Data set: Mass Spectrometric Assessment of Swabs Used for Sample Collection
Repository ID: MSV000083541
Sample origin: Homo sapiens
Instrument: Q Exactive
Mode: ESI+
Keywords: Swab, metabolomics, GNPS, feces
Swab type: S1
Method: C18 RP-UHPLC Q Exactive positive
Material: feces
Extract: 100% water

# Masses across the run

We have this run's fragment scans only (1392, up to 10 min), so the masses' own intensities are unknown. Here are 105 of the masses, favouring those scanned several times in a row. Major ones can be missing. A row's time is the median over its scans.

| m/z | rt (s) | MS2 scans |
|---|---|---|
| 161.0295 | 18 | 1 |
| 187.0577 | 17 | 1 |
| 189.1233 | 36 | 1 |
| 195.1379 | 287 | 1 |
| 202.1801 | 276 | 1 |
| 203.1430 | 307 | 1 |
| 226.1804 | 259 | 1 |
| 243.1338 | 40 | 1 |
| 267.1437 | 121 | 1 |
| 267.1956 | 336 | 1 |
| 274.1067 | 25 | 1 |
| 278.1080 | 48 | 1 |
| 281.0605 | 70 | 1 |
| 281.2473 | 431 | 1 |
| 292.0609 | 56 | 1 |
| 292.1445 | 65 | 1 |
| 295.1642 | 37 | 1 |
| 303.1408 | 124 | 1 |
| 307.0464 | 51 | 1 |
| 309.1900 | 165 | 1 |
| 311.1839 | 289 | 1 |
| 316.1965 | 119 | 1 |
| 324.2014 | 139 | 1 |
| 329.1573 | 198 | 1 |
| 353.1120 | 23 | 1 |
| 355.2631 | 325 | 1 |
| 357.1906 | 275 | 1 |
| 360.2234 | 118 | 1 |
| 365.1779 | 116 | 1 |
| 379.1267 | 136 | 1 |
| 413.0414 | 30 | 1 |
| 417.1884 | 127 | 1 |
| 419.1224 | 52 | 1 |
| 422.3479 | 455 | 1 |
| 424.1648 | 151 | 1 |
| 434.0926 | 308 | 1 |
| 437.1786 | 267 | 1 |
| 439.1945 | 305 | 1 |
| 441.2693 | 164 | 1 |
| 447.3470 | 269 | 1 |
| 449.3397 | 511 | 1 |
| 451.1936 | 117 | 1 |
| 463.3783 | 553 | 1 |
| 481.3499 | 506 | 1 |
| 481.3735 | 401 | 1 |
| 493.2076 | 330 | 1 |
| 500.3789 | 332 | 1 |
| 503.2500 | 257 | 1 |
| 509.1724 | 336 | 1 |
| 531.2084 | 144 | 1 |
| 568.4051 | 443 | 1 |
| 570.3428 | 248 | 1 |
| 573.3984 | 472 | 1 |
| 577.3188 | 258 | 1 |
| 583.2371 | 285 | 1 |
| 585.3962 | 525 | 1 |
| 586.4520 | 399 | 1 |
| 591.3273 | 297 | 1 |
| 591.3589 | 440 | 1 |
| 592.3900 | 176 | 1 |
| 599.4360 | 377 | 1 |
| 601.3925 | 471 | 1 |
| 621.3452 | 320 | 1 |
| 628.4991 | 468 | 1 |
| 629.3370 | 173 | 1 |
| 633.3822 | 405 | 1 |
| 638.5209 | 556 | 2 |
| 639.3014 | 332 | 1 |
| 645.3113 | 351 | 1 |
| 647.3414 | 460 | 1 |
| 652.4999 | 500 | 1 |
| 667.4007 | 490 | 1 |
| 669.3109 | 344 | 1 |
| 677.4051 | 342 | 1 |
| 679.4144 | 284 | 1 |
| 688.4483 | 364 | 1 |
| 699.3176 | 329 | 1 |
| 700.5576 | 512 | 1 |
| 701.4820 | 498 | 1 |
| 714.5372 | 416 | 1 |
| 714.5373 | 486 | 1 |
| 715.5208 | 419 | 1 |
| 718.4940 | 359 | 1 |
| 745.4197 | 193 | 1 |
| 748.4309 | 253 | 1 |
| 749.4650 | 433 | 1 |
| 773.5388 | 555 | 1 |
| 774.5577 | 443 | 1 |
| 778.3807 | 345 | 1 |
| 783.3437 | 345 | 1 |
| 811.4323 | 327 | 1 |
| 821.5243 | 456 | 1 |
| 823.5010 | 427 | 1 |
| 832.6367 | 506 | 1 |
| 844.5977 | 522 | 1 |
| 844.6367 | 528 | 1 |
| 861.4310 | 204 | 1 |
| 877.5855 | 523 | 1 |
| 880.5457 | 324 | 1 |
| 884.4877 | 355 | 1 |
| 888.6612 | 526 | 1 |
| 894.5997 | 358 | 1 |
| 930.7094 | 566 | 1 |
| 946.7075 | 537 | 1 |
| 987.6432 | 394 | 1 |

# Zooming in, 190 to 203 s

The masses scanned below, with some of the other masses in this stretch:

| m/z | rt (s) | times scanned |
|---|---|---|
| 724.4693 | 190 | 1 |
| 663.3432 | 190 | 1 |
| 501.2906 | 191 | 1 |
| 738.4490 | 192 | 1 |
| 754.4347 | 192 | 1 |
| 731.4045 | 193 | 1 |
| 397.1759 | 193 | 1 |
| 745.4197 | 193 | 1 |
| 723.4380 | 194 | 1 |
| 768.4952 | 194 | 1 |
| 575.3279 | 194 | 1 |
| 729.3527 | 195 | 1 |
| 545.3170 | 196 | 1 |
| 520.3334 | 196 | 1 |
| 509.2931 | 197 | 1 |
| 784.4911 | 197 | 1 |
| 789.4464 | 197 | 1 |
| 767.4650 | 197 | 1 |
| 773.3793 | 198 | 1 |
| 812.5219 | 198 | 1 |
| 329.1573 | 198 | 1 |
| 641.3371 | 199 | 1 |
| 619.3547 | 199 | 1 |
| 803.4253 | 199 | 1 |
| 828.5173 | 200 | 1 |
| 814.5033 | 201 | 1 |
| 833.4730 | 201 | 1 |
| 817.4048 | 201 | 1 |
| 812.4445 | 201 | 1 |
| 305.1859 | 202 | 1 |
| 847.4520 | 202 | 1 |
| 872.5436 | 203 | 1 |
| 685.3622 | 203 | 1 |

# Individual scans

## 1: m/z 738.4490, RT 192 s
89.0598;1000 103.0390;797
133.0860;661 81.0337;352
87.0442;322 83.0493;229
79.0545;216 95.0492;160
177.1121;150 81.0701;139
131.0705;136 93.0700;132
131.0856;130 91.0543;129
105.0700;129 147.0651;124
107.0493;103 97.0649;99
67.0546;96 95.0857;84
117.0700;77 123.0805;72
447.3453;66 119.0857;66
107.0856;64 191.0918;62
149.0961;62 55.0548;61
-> By mass alone: 149.0961 C10H13O+, 131.0856 C10H11+, 131.0705 C6H11O3+, 123.0805 C8H11O+, 119.0857 C9H11+, 117.0700 C9H9+, 107.0856 C8H11+, 107.0493 C7H7O+, 105.0700 C8H9+, 103.0390 C4H7O3+, 97.0649 C6H9O+, 95.0857 C7H11+, 95.0492 C6H7O+, 93.0700 C7H9+, 91.0543 C7H7+, 89.0598 C4H9O2+, 87.0442 C4H7O2+, 83.0493 C5H7O+, 81.0701 C6H9+, 81.0337 C5H5O+, 79.0545 C6H7+, 67.0546 C5H7+, 55.0548 C4H7+. Commonly read as 89.0598 (polyethylene glycol unit), though other structures fit. Ranked ion formulas (unconfirmed): C32H68NO17+, score 0.15. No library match.

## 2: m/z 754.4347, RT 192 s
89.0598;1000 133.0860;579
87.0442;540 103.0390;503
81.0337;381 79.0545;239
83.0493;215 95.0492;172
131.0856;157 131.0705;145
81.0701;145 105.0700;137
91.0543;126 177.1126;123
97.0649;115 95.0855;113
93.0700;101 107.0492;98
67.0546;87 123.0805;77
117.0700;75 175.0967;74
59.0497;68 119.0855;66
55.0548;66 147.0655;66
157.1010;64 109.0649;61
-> By mass alone: 157.1010 C12H13+, 147.0655 C6H11O4+, 131.0856 C10H11+, 131.0705 C6H11O3+, 123.0805 C8H11O+, 119.0855 C9H11+, 117.0700 C9H9+, 109.0649 C7H9O+, 107.0492 C7H7O+, 105.0700 C8H9+, 103.0390 C4H7O3+, 97.0649 C6H9O+, 95.0855 C7H11+, 95.0492 C6H7O+, 93.0700 C7H9+, 91.0543 C7H7+, 89.0598 C4H9O2+, 87.0442 C4H7O2+, 83.0493 C5H7O+, 81.0701 C6H9+, 81.0337 C5H5O+, 79.0545 C6H7+, 67.0546 C5H7+, 59.0497 C3H7O+, 55.0548 C4H7+. Commonly read as 89.0598 (polyethylene glycol unit), though other structures fit. Ranked ion formulas (unconfirmed): C32H69NO16P+, score 0.12; C39H64NO13+, score 0.09; C37H65NNaO13+, score 0.09. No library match.

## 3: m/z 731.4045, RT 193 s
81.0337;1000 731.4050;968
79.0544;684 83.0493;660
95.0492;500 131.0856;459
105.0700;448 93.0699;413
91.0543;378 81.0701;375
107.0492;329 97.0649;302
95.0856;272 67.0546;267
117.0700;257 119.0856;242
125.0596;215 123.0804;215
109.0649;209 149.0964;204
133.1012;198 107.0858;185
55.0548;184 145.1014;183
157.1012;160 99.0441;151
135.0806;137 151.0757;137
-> By mass alone: 157.1012 C12H13+, 151.0757 C9H11O2+, 149.0964 C10H13O+, 145.1014 C11H13+, 135.0806 C9H11O+, 131.0856 C10H11+, 125.0596 C7H9O2+, 123.0804 C8H11O+, 119.0856 C9H11+, 117.0700 C9H9+, 109.0649 C7H9O+, 107.0858 C8H11+, 107.0492 C7H7O+, 105.0700 C8H9+, 99.0441 C5H7O2+, 97.0649 C6H9O+, 95.0856 C7H11+, 95.0492 C6H7O+, 93.0699 C7H9+, 91.0543 C7H7+, 83.0493 C5H7O+, 81.0701 C6H9+, 81.0337 C5H5O+, 79.0544 C6H7+, 67.0546 C5H7+, 55.0548 C4H7+. Commonly read as 91.0543 (benzyl or tropylium), though other structures fit. Ranked ion formulas (unconfirmed): C33H63O17+, score 0.30. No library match.

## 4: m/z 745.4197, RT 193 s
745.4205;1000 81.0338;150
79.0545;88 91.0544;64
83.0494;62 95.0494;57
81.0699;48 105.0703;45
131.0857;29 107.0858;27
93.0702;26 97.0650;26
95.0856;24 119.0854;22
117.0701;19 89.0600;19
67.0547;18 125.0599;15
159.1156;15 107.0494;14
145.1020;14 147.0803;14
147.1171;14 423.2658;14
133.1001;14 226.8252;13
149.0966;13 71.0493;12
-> [M+Na]+ of C32H66O17, probably HO-PEG16-OH, OCCOCCOCCOCCOCCOCCOCCOCCOCCOCCOCCOCCOCCOCCOCCOCCO. (p = 0.74). Class: Organooxygen compounds. Another ion of the same compound would help confirm this.
Peak formulas, by exact mass:
- 67.0547: C5H7+
- 71.0493: C4H7O+
- 79.0545: C6H7+
- 81.0338: C5H5O+
- 81.0699: C6H9+
- 83.0494: C5H7O+
- 89.0600: C4H9O2+ from *CCOCCO
- 91.0544: C7H7+
- 93.0702: C7H9+
- 95.0494: C6H7O+
- 95.0856: C7H11+
- 97.0650: C6H9O+
- 105.0703: C8H9+
- 107.0494: C7H7O+
- 107.0858: C8H11+
- 117.0701: C9H9+
- 119.0854: C9H11+
- 125.0599: C7H9O2+
- 131.0857: C10H11+
- 145.1020: C11H13+
- 147.0803: C10H11O+
- 147.1171: C11H15+
- 149.0966: C10H13O+
- 745.4205: C32H66NaO17+ (precursor)

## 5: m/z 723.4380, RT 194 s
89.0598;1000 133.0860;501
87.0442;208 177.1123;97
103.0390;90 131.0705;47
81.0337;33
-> Appears at about the same time as scan 4, and the two masses fit one molecule, C32H66O17, as [M+Na]+ there and [M+H]+ here. [M+H]+ of C32H66O17: HO-PEG16-OH, OCCOCCOCCOCCOCCOCCOCCOCCOCCOCCOCCOCCOCCOCCOCCOCCO, or an isomer much like it. (p = 0.94). Class: Organooxygen compounds.
Peak formulas, by exact mass:
- 87.0442: C4H7O2+
- 89.0598: C4H9O2+
- 103.0390: C4H7O3+
- 131.0705: C6H11O3+
Ranked candidates for C32H66O17 [M+H]+:
- 47% HO-PEG16-OH, OCCOCCOCCOCCOCCOCCOCCOCCOCCOCCOCCOCCOCCOCCOCCOCCO
- 53% other

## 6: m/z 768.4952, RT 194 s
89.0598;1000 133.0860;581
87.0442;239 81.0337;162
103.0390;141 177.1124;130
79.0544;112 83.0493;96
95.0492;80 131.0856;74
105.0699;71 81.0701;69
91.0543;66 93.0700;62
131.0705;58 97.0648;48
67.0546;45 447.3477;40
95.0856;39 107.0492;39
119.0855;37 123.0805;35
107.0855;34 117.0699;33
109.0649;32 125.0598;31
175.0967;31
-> Ion C34H74NO17+, likely [M+NH4]+ of C34H70O17; structure open. (p = 0.77). Class: Organooxygen compounds. This scan alone may not settle the call.
Peak formulas, by exact mass:
- 67.0546: C5H7+
- 79.0544: C6H7+
- 81.0337: C5H5O+
- 81.0701: C6H9+
- 83.0493: C5H7O+
- 87.0442: C4H7O2+
- 89.0598: C4H9O2+
- 91.0543: C7H7+
- 93.0700: C7H9+
- 95.0492: C6H7O+
- 97.0648: C6H9O+
- 103.0390: C4H7O3+
- 105.0699: C8H9+
- 131.0705: C6H11O3+
- 131.0856: C10H11+
Ranked candidates for C34H70O17 [M+NH4]+:
- 10% CCOCCOCCOCCOCCOCCOCCOCCOCCOCCOCCOCCOCCOCCOCCOCCOCCO (in silico)
- 90% other

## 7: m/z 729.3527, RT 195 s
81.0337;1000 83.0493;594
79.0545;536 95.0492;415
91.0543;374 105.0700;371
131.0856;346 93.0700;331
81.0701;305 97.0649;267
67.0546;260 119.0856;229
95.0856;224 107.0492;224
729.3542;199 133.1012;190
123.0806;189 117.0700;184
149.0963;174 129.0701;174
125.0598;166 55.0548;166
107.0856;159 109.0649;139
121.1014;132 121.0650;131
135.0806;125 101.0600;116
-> Ranked ion formulas (unconfirmed): C32H57O18+, score 0.86. Top candidate: [M+H]+ of C32H56O18. If C32H57O18+: fragments: 149.0963 C10H13O+, 135.0806 C9H11O+, 131.0856 C10H11+, 129.0701 C10H9+, 125.0598 C7H9O2+, 123.0806 C8H11O+, 121.1014 C9H13+, 121.0650 C8H9O+, 119.0856 C9H11+, 117.0700 C9H9+, 109.0649 C7H9O+, 107.0856 C8H11+, 107.0492 C7H7O+, 105.0700 C8H9+, 101.0600 C5H9O2+, 97.0649 C6H9O+, 95.0856 C7H11+, 95.0492 C6H7O+, 93.0700 C7H9+, 91.0543 C7H7+, 83.0493 C5H7O+, 81.0701 C6H9+, 81.0337 C5H5O+, 79.0545 C6H7+, 67.0546 C5H7+, 55.0548 C4H7+. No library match.

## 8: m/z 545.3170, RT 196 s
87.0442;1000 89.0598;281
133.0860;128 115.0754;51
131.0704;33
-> Best ion formula, uncertain: C24H49O13+. (p = 0.83).
Peak formulas, by exact mass:
- 87.0442: C4H7O2+
- 89.0598: C4H9O2+
- 115.0754: C6H11O2+

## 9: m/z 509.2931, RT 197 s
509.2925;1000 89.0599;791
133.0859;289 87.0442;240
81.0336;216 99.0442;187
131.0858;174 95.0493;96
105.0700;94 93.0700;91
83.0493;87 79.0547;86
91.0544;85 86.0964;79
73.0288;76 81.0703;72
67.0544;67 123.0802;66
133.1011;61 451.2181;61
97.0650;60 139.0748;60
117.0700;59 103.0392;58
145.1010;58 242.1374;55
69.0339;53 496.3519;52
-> By mass alone: 145.1010 C11H13+, 131.0858 C10H11+, 123.0802 C8H11O+, 117.0700 C9H9+, 105.0700 C8H9+, 103.0392 C4H7O3+, 99.0442 C5H7O2+, 97.0650 C6H9O+, 95.0493 C6H7O+, 93.0700 C7H9+, 91.0544 C7H7+, 89.0599 C4H9O2+, 87.0442 C4H7O2+, 86.0964 C5H12N+, 83.0493 C5H7O+, 81.0703 C6H9+, 81.0336 C5H5O+, 79.0547 C6H7+, 73.0288 C3H5O2+, 69.0339 C4H5O+, 67.0544 C5H7+. Commonly read as 89.0599 (polyethylene glycol unit), though other structures fit. No confident formula. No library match.

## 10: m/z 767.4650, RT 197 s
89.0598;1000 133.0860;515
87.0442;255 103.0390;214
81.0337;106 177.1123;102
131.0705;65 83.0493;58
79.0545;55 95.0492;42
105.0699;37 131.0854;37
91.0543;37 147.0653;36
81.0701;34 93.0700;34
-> [M+H]+ of C34H70O18, probably HO-PEG17-OH, OCCOCCOCCOCCOCCOCCOCCOCCOCCOCCOCCOCCOCCOCCOCCOCCOCCO. (p = 0.74). Class: Organooxygen compounds. This scan alone may not settle the call.
Peak formulas, by exact mass:
- 79.0545: C6H7+
- 81.0337: C5H5O+
- 83.0493: C5H7O+
- 87.0442: C4H7O2+
- 89.0598: C4H9O2+ from *CCOCCO
- 95.0492: C6H7O+
- 103.0390: C4H7O3+
- 131.0705: C6H11O3+
Ranked candidates for C34H70O18 [M+H]+:
- 74% HO-PEG17-OH, OCCOCCOCCOCCOCCOCCOCCOCCOCCOCCOCCOCCOCCOCCOCCOCCOCCO
- 26% other

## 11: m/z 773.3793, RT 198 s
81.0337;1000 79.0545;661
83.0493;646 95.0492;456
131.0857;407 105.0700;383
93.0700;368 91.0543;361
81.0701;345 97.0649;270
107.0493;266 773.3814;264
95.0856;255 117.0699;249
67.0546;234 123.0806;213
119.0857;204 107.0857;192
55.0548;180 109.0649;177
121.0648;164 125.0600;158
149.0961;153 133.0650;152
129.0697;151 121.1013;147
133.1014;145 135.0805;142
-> By mass alone: 149.0961 C10H13O+, 135.0805 C9H11O+, 131.0857 C10H11+, 129.0697 C10H9+, 125.0600 C7H9O2+, 123.0806 C8H11O+, 121.1013 C9H13+, 121.0648 C8H9O+, 119.0857 C9H11+, 117.0699 C9H9+, 109.0649 C7H9O+, 107.0857 C8H11+, 107.0493 C7H7O+, 105.0700 C8H9+, 97.0649 C6H9O+, 95.0856 C7H11+, 95.0492 C6H7O+, 93.0700 C7H9+, 91.0543 C7H7+, 83.0493 C5H7O+, 81.0701 C6H9+, 81.0337 C5H5O+, 79.0545 C6H7+, 67.0546 C5H7+, 55.0548 C4H7+. Commonly read as 91.0543 (benzyl or tropylium), though other structures fit. No confident formula. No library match.

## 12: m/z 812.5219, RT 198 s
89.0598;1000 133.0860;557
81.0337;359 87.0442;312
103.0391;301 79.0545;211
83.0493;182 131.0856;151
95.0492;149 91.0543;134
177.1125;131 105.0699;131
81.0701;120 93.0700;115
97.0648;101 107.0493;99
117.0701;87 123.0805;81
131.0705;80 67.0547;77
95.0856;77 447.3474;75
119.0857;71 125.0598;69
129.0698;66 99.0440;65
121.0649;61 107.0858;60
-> Best ion formula, uncertain: C36H78NO18+. This spectrum alone may not be enough to confirm it. (p = 0.58).
Peak formulas, by exact mass:
- 67.0547: C5H7+
- 79.0545: C6H7+
- 81.0337: C5H5O+
- 81.0701: C6H9+
- 83.0493: C5H7O+
- 87.0442: C4H7O2+
- 89.0598: C4H9O2+
- 91.0543: C7H7+
- 93.0700: C7H9+
- 95.0492: C6H7O+
- 95.0856: C7H11+
- 97.0648: C6H9O+
- 99.0440: C5H7O2+
- 103.0391: C4H7O3+
- 105.0699: C8H9+
- 107.0493: C7H7O+
- 107.0858: C8H11+
- 117.0701: C9H9+
- 119.0857: C9H11+
- 121.0649: C8H9O+
- 123.0805: C8H11O+
- 125.0598: C7H9O2+
- 129.0698: C10H9+
- 131.0705: C6H11O3+
- 131.0856: C10H11+

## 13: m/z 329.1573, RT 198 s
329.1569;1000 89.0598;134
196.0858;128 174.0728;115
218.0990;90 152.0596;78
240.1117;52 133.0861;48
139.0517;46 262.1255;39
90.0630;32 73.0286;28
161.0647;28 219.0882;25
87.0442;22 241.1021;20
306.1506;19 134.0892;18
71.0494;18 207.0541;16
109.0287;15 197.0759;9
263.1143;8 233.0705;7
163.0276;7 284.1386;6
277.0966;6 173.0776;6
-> By mass alone: 109.0287 C6H5O2+, 89.0598 C4H9O2+, 87.0442 C4H7O2+, 73.0286 C3H5O2+, 71.0494 C4H7O+. Commonly read as 89.0598 (polyethylene glycol unit), though other structures fit. No confident formula. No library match.

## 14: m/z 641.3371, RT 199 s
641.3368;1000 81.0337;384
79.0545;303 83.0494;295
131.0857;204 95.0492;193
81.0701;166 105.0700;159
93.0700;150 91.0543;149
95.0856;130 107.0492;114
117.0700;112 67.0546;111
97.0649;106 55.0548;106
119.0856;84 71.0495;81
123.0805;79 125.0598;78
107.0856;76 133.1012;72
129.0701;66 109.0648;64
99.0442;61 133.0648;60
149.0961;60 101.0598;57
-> Best ion formula, uncertain: C27H54NaO15+. Another ion of the same compound would help confirm this. (p = 0.68).
Peak formulas, by exact mass:
- 55.0548: C4H7+
- 67.0546: C5H7+
- 71.0495: C4H7O+
- 79.0545: C6H7+
- 81.0337: C5H5O+
- 81.0701: C6H9+
- 83.0494: C5H7O+
- 91.0543: C7H7+
- 93.0700: C7H9+
- 95.0492: C6H7O+
- 95.0856: C7H11+
- 97.0649: C6H9O+
- 99.0442: C5H7O2+
- 101.0598: C5H9O2+
- 105.0700: C8H9+
- 107.0492: C7H7O+
- 107.0856: C8H11+
- 109.0648: C7H9O+
- 117.0700: C9H9+
- 119.0856: C9H11+
- 123.0805: C8H11O+
- 125.0598: C7H9O2+
- 129.0701: C10H9+
- 131.0857: C10H11+
- 133.0648: C9H9O+
- 149.0961: C10H13O+
- 641.3368: C27H54NaO15+ (precursor)

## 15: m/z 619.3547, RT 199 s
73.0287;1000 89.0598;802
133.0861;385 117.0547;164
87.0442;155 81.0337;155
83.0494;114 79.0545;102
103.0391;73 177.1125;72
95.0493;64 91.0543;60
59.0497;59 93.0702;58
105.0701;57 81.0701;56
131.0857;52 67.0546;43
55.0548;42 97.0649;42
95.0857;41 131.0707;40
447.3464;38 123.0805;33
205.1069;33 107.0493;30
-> Ion C27H55O15+, likely [M+H]+ of C27H54O15; structure open. This scan alone may not settle the call. (p = 0.87).
Peak formulas, by exact mass:
- 55.0548: C4H7+
- 59.0497: C3H7O+
- 67.0546: C5H7+
- 73.0287: C3H5O2+
- 79.0545: C6H7+
- 81.0337: C5H5O+
- 81.0701: C6H9+
- 83.0494: C5H7O+
- 87.0442: C4H7O2+
- 89.0598: C4H9O2+
- 91.0543: C7H7+
- 93.0702: C7H9+
- 95.0493: C6H7O+
- 95.0857: C7H11+
- 97.0649: C6H9O+
- 103.0391: C4H7O3+
- 105.0701: C8H9+
- 117.0547: C5H9O3+
- 131.0707: C6H11O3+
- 131.0857: C10H11+
Ranked candidates for C27H54O15 [M+H]+:
- 12% O=COCCOCCOCCOCCOCCOCCOCCOCCOCCOCCOCCOCCOCCO (in silico)
- 7% O=C(O)CCOCCOCCOCCOCCOCCOCCOCCOCCOCCOCCOCCOCCO
- 81% other

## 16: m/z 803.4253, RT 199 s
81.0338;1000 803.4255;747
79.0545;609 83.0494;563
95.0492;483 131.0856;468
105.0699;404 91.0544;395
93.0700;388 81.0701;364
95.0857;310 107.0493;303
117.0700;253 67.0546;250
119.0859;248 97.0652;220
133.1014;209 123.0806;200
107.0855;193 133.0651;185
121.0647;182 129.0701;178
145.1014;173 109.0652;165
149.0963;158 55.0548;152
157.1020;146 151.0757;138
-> By mass alone: 157.1020 C12H13+, 151.0757 C9H11O2+, 149.0963 C10H13O+, 145.1014 C11H13+, 131.0856 C10H11+, 129.0701 C10H9+, 123.0806 C8H11O+, 121.0647 C8H9O+, 119.0859 C9H11+, 117.0700 C9H9+, 109.0652 C7H9O+, 107.0855 C8H11+, 107.0493 C7H7O+, 105.0699 C8H9+, 97.0652 C6H9O+, 95.0857 C7H11+, 95.0492 C6H7O+, 93.0700 C7H9+, 91.0544 C7H7+, 83.0494 C5H7O+, 81.0701 C6H9+, 81.0338 C5H5O+, 79.0545 C6H7+, 67.0546 C5H7+, 55.0548 C4H7+. Commonly read as 91.0544 (benzyl or tropylium), though other structures fit. No confident formula. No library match. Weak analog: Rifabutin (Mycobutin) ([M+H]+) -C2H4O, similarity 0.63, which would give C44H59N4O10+.

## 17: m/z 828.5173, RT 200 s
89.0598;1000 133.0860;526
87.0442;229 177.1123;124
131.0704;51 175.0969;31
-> [M+NH4]+ of C36H74O19, probably OCCOCCOCCOCCOCCOCCOCCOCCOCCOCCOCCOCCOCCOCCOCCOCCOCCOCCO. (p = 0.70). Class: Organooxygen compounds.
Peak formulas, by exact mass:
- 87.0442: C4H7O2+
- 89.0598: C4H9O2+ from *CCOCCO
- 131.0704: C6H11O3+
Ranked candidates for C36H74O19 [M+NH4]+:
- 70% OCCOCCOCCOCCOCCOCCOCCOCCOCCOCCOCCOCCOCCOCCOCCOCCOCCOCCO
- 30% other

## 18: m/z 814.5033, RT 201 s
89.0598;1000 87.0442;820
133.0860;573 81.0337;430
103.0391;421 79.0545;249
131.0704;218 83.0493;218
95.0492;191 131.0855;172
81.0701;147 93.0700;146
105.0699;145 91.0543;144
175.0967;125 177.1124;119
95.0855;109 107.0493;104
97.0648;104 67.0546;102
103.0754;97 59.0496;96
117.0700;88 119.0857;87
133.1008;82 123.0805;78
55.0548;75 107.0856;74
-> By mass alone: 131.0855 C10H11+, 131.0704 C6H11O3+, 123.0805 C8H11O+, 119.0857 C9H11+, 117.0700 C9H9+, 107.0856 C8H11+, 107.0493 C7H7O+, 105.0699 C8H9+, 103.0754 C5H11O2+, 103.0391 C4H7O3+, 97.0648 C6H9O+, 95.0855 C7H11+, 95.0492 C6H7O+, 93.0700 C7H9+, 91.0543 C7H7+, 89.0598 C4H9O2+, 87.0442 C4H7O2+, 83.0493 C5H7O+, 81.0701 C6H9+, 81.0337 C5H5O+, 79.0545 C6H7+, 67.0546 C5H7+, 59.0496 C3H7O+, 55.0548 C4H7+. Commonly read as 89.0598 (polyethylene glycol unit), though other structures fit. No confident formula. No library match.

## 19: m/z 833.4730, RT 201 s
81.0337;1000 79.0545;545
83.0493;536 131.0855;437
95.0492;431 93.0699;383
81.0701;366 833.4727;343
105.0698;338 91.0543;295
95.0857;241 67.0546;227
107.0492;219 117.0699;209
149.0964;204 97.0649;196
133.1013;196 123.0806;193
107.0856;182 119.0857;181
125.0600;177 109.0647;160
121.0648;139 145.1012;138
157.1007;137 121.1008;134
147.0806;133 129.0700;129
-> Elutes with scan 17, and the two masses fit one molecule, C36H74O19, as [M+NH4]+ there and [M+Na]+ here. [M+Na]+ of C36H74O19; best candidate, uncertain: OCCOCCOCCOCCOCCOCCOCCOCCOCCOCCOCCOCCOCCOCCOCCOCCOCCOCCO. (p = 0.62). Class: Organooxygen compounds. Another ion of the same compound would help confirm this.
Peak formulas, by exact mass:
- 67.0546: C5H7+
- 79.0545: C6H7+
- 81.0337: C5H5O+
- 81.0701: C6H9+
- 83.0493: C5H7O+
- 91.0543: C7H7+
- 93.0699: C7H9+
- 95.0492: C6H7O+
- 95.0857: C7H11+
- 97.0649: C6H9O+
- 105.0698: C8H9+
- 107.0492: C7H7O+
- 107.0856: C8H11+
- 109.0647: C7H9O+
- 117.0699: C9H9+
- 119.0857: C9H11+
- 121.0648: C8H9O+
- 121.1008: C9H13+
- 123.0806: C8H11O+
- 125.0600: C7H9O2+
- 129.0700: C10H9+
- 131.0855: C10H11+
- 145.1012: C11H13+
- 147.0806: C10H11O+
- 149.0964: C10H13O+
- 157.1007: C12H13+
- 833.4727: C36H74NaO19+ (precursor)

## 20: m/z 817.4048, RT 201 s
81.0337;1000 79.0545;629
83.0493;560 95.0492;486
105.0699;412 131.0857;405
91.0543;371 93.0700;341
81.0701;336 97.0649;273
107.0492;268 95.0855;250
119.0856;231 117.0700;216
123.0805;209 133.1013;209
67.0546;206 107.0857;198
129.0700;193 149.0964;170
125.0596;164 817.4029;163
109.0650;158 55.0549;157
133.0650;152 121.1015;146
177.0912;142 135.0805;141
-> By mass alone: 149.0964 C10H13O+, 135.0805 C9H11O+, 131.0857 C10H11+, 129.0700 C10H9+, 125.0596 C7H9O2+, 123.0805 C8H11O+, 121.1015 C9H13+, 119.0856 C9H11+, 117.0700 C9H9+, 109.0650 C7H9O+, 107.0857 C8H11+, 107.0492 C7H7O+, 105.0699 C8H9+, 97.0649 C6H9O+, 95.0855 C7H11+, 95.0492 C6H7O+, 93.0700 C7H9+, 91.0543 C7H7+, 83.0493 C5H7O+, 81.0701 C6H9+, 81.0337 C5H5O+, 79.0545 C6H7+, 67.0546 C5H7+, 55.0549 C4H7+. Commonly read as 91.0543 (benzyl or tropylium), though other structures fit. No confident formula. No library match. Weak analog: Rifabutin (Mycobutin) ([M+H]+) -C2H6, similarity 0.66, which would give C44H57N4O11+.

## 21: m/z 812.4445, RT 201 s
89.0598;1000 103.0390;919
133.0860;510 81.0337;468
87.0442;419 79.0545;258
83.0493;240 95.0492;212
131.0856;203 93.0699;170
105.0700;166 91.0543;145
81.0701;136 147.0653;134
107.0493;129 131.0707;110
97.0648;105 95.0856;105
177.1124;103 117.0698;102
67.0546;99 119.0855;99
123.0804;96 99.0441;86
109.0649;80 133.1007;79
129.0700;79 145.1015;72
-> By mass alone: 147.0653 C6H11O4+, 145.1015 C11H13+, 131.0856 C10H11+, 131.0707 C6H11O3+, 129.0700 C10H9+, 123.0804 C8H11O+, 119.0855 C9H11+, 117.0698 C9H9+, 109.0649 C7H9O+, 107.0493 C7H7O+, 105.0700 C8H9+, 103.0390 C4H7O3+, 99.0441 C5H7O2+, 97.0648 C6H9O+, 95.0856 C7H11+, 95.0492 C6H7O+, 93.0699 C7H9+, 91.0543 C7H7+, 89.0598 C4H9O2+, 87.0442 C4H7O2+, 83.0493 C5H7O+, 81.0701 C6H9+, 81.0337 C5H5O+, 79.0545 C6H7+, 67.0546 C5H7+. Commonly read as 89.0598 (polyethylene glycol unit), though other structures fit. No confident formula. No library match.

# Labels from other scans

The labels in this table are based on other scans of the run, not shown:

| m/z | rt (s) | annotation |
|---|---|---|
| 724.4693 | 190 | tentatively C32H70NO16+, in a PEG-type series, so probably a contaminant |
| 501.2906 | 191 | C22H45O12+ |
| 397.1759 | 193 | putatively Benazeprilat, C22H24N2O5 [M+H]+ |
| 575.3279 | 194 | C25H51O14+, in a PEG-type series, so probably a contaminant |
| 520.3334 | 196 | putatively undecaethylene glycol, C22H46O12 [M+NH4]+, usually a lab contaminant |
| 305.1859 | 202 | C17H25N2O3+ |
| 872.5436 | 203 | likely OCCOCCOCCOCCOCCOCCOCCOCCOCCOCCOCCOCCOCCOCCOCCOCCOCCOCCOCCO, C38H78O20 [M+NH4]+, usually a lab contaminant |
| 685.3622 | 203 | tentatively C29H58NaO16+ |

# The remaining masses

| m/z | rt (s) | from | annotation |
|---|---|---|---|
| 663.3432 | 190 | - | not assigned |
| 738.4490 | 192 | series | probably a PEG-type polymer or detergent, in a series with steps of C2H4O |
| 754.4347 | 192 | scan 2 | not assigned |
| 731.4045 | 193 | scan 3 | not assigned |
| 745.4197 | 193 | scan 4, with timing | probably [M+Na]+ of the molecule that gives 723.4380 (HO-PEG16-OH or an isomer), usually a lab contaminant |
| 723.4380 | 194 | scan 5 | HO-PEG16-OH or an isomer, C32H66O17 [M+H]+, usually a lab contaminant |
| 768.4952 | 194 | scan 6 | probably C34H70O17 [M+NH4]+, in a PEG-type series, so probably a contaminant |
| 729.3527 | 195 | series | probably a PEG-type polymer or detergent, in a series with steps of C2H4O |
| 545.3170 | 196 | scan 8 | tentatively C24H49O13+ |
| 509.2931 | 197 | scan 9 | not assigned |
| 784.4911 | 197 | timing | probably [M+NH4]+ of the molecule that gives 767.4650 (likely HO-PEG17-OH), usually a lab contaminant |
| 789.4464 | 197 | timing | probably [M+Na]+ of the molecule that gives 767.4650 (likely HO-PEG17-OH), usually a lab contaminant |
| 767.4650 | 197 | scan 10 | likely HO-PEG17-OH, C34H70O18 [M+H]+, usually a lab contaminant |
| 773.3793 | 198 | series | probably a PEG-type polymer or detergent, in a series with steps of C2H4O |
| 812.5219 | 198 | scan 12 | tentatively C36H78NO18+, in a PEG-type series, so probably a contaminant |
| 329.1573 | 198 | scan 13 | not assigned |
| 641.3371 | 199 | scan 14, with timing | probably [M+Na]+ of the molecule that gives 619.3547 (C27H54O15), in a PEG-type series, so probably a contaminant |
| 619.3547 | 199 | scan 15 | probably C27H54O15 [M+H]+, in a PEG-type series, so probably a contaminant |
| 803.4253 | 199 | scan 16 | not assigned |
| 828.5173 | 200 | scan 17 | likely OCCOCCOCCOCCOCCOCCOCCOCCOCCOCCOCCOCCOCCOCCOCCOCCOCCOCCO, C36H74O19 [M+NH4]+, usually a lab contaminant |
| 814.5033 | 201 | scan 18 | not assigned |
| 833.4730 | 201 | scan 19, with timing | probably [M+Na]+ of the molecule that gives 828.5173 (C36H74O19), usually a lab contaminant |
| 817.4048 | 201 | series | probably a PEG-type polymer or detergent, in a series with steps of C2H4O |
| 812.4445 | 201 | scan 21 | not assigned |
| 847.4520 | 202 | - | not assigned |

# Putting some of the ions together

- At 194 s, 2 masses probably come from one molecule, HO-PEG16-OH or an isomer (C32H66O17), usually a lab contaminant: 723.4380 [M+H]+ and 745.4197 [M+Na]+.
- At 197 s, 3 masses probably come from one molecule, likely HO-PEG17-OH (C34H70O18), usually a lab contaminant: 767.4650 [M+H]+, 789.4464 [M+Na]+ and 784.4911 [M+NH4]+.
- At 199 s, 2 masses probably come from one molecule, C27H54O15, in a PEG-type series, so probably a contaminant: 619.3547 [M+H]+ and 641.3371 [M+Na]+.
- At 200 s, 2 masses probably come from one molecule, likely OCCOCCOCCOCCOCCOCCOCCOCCOCCOCCOCCOCCOCCOCCOCCOCCOCCOCCO (C36H74O19), usually a lab contaminant: 828.5173 [M+NH4]+ and 833.4730 [M+Na]+.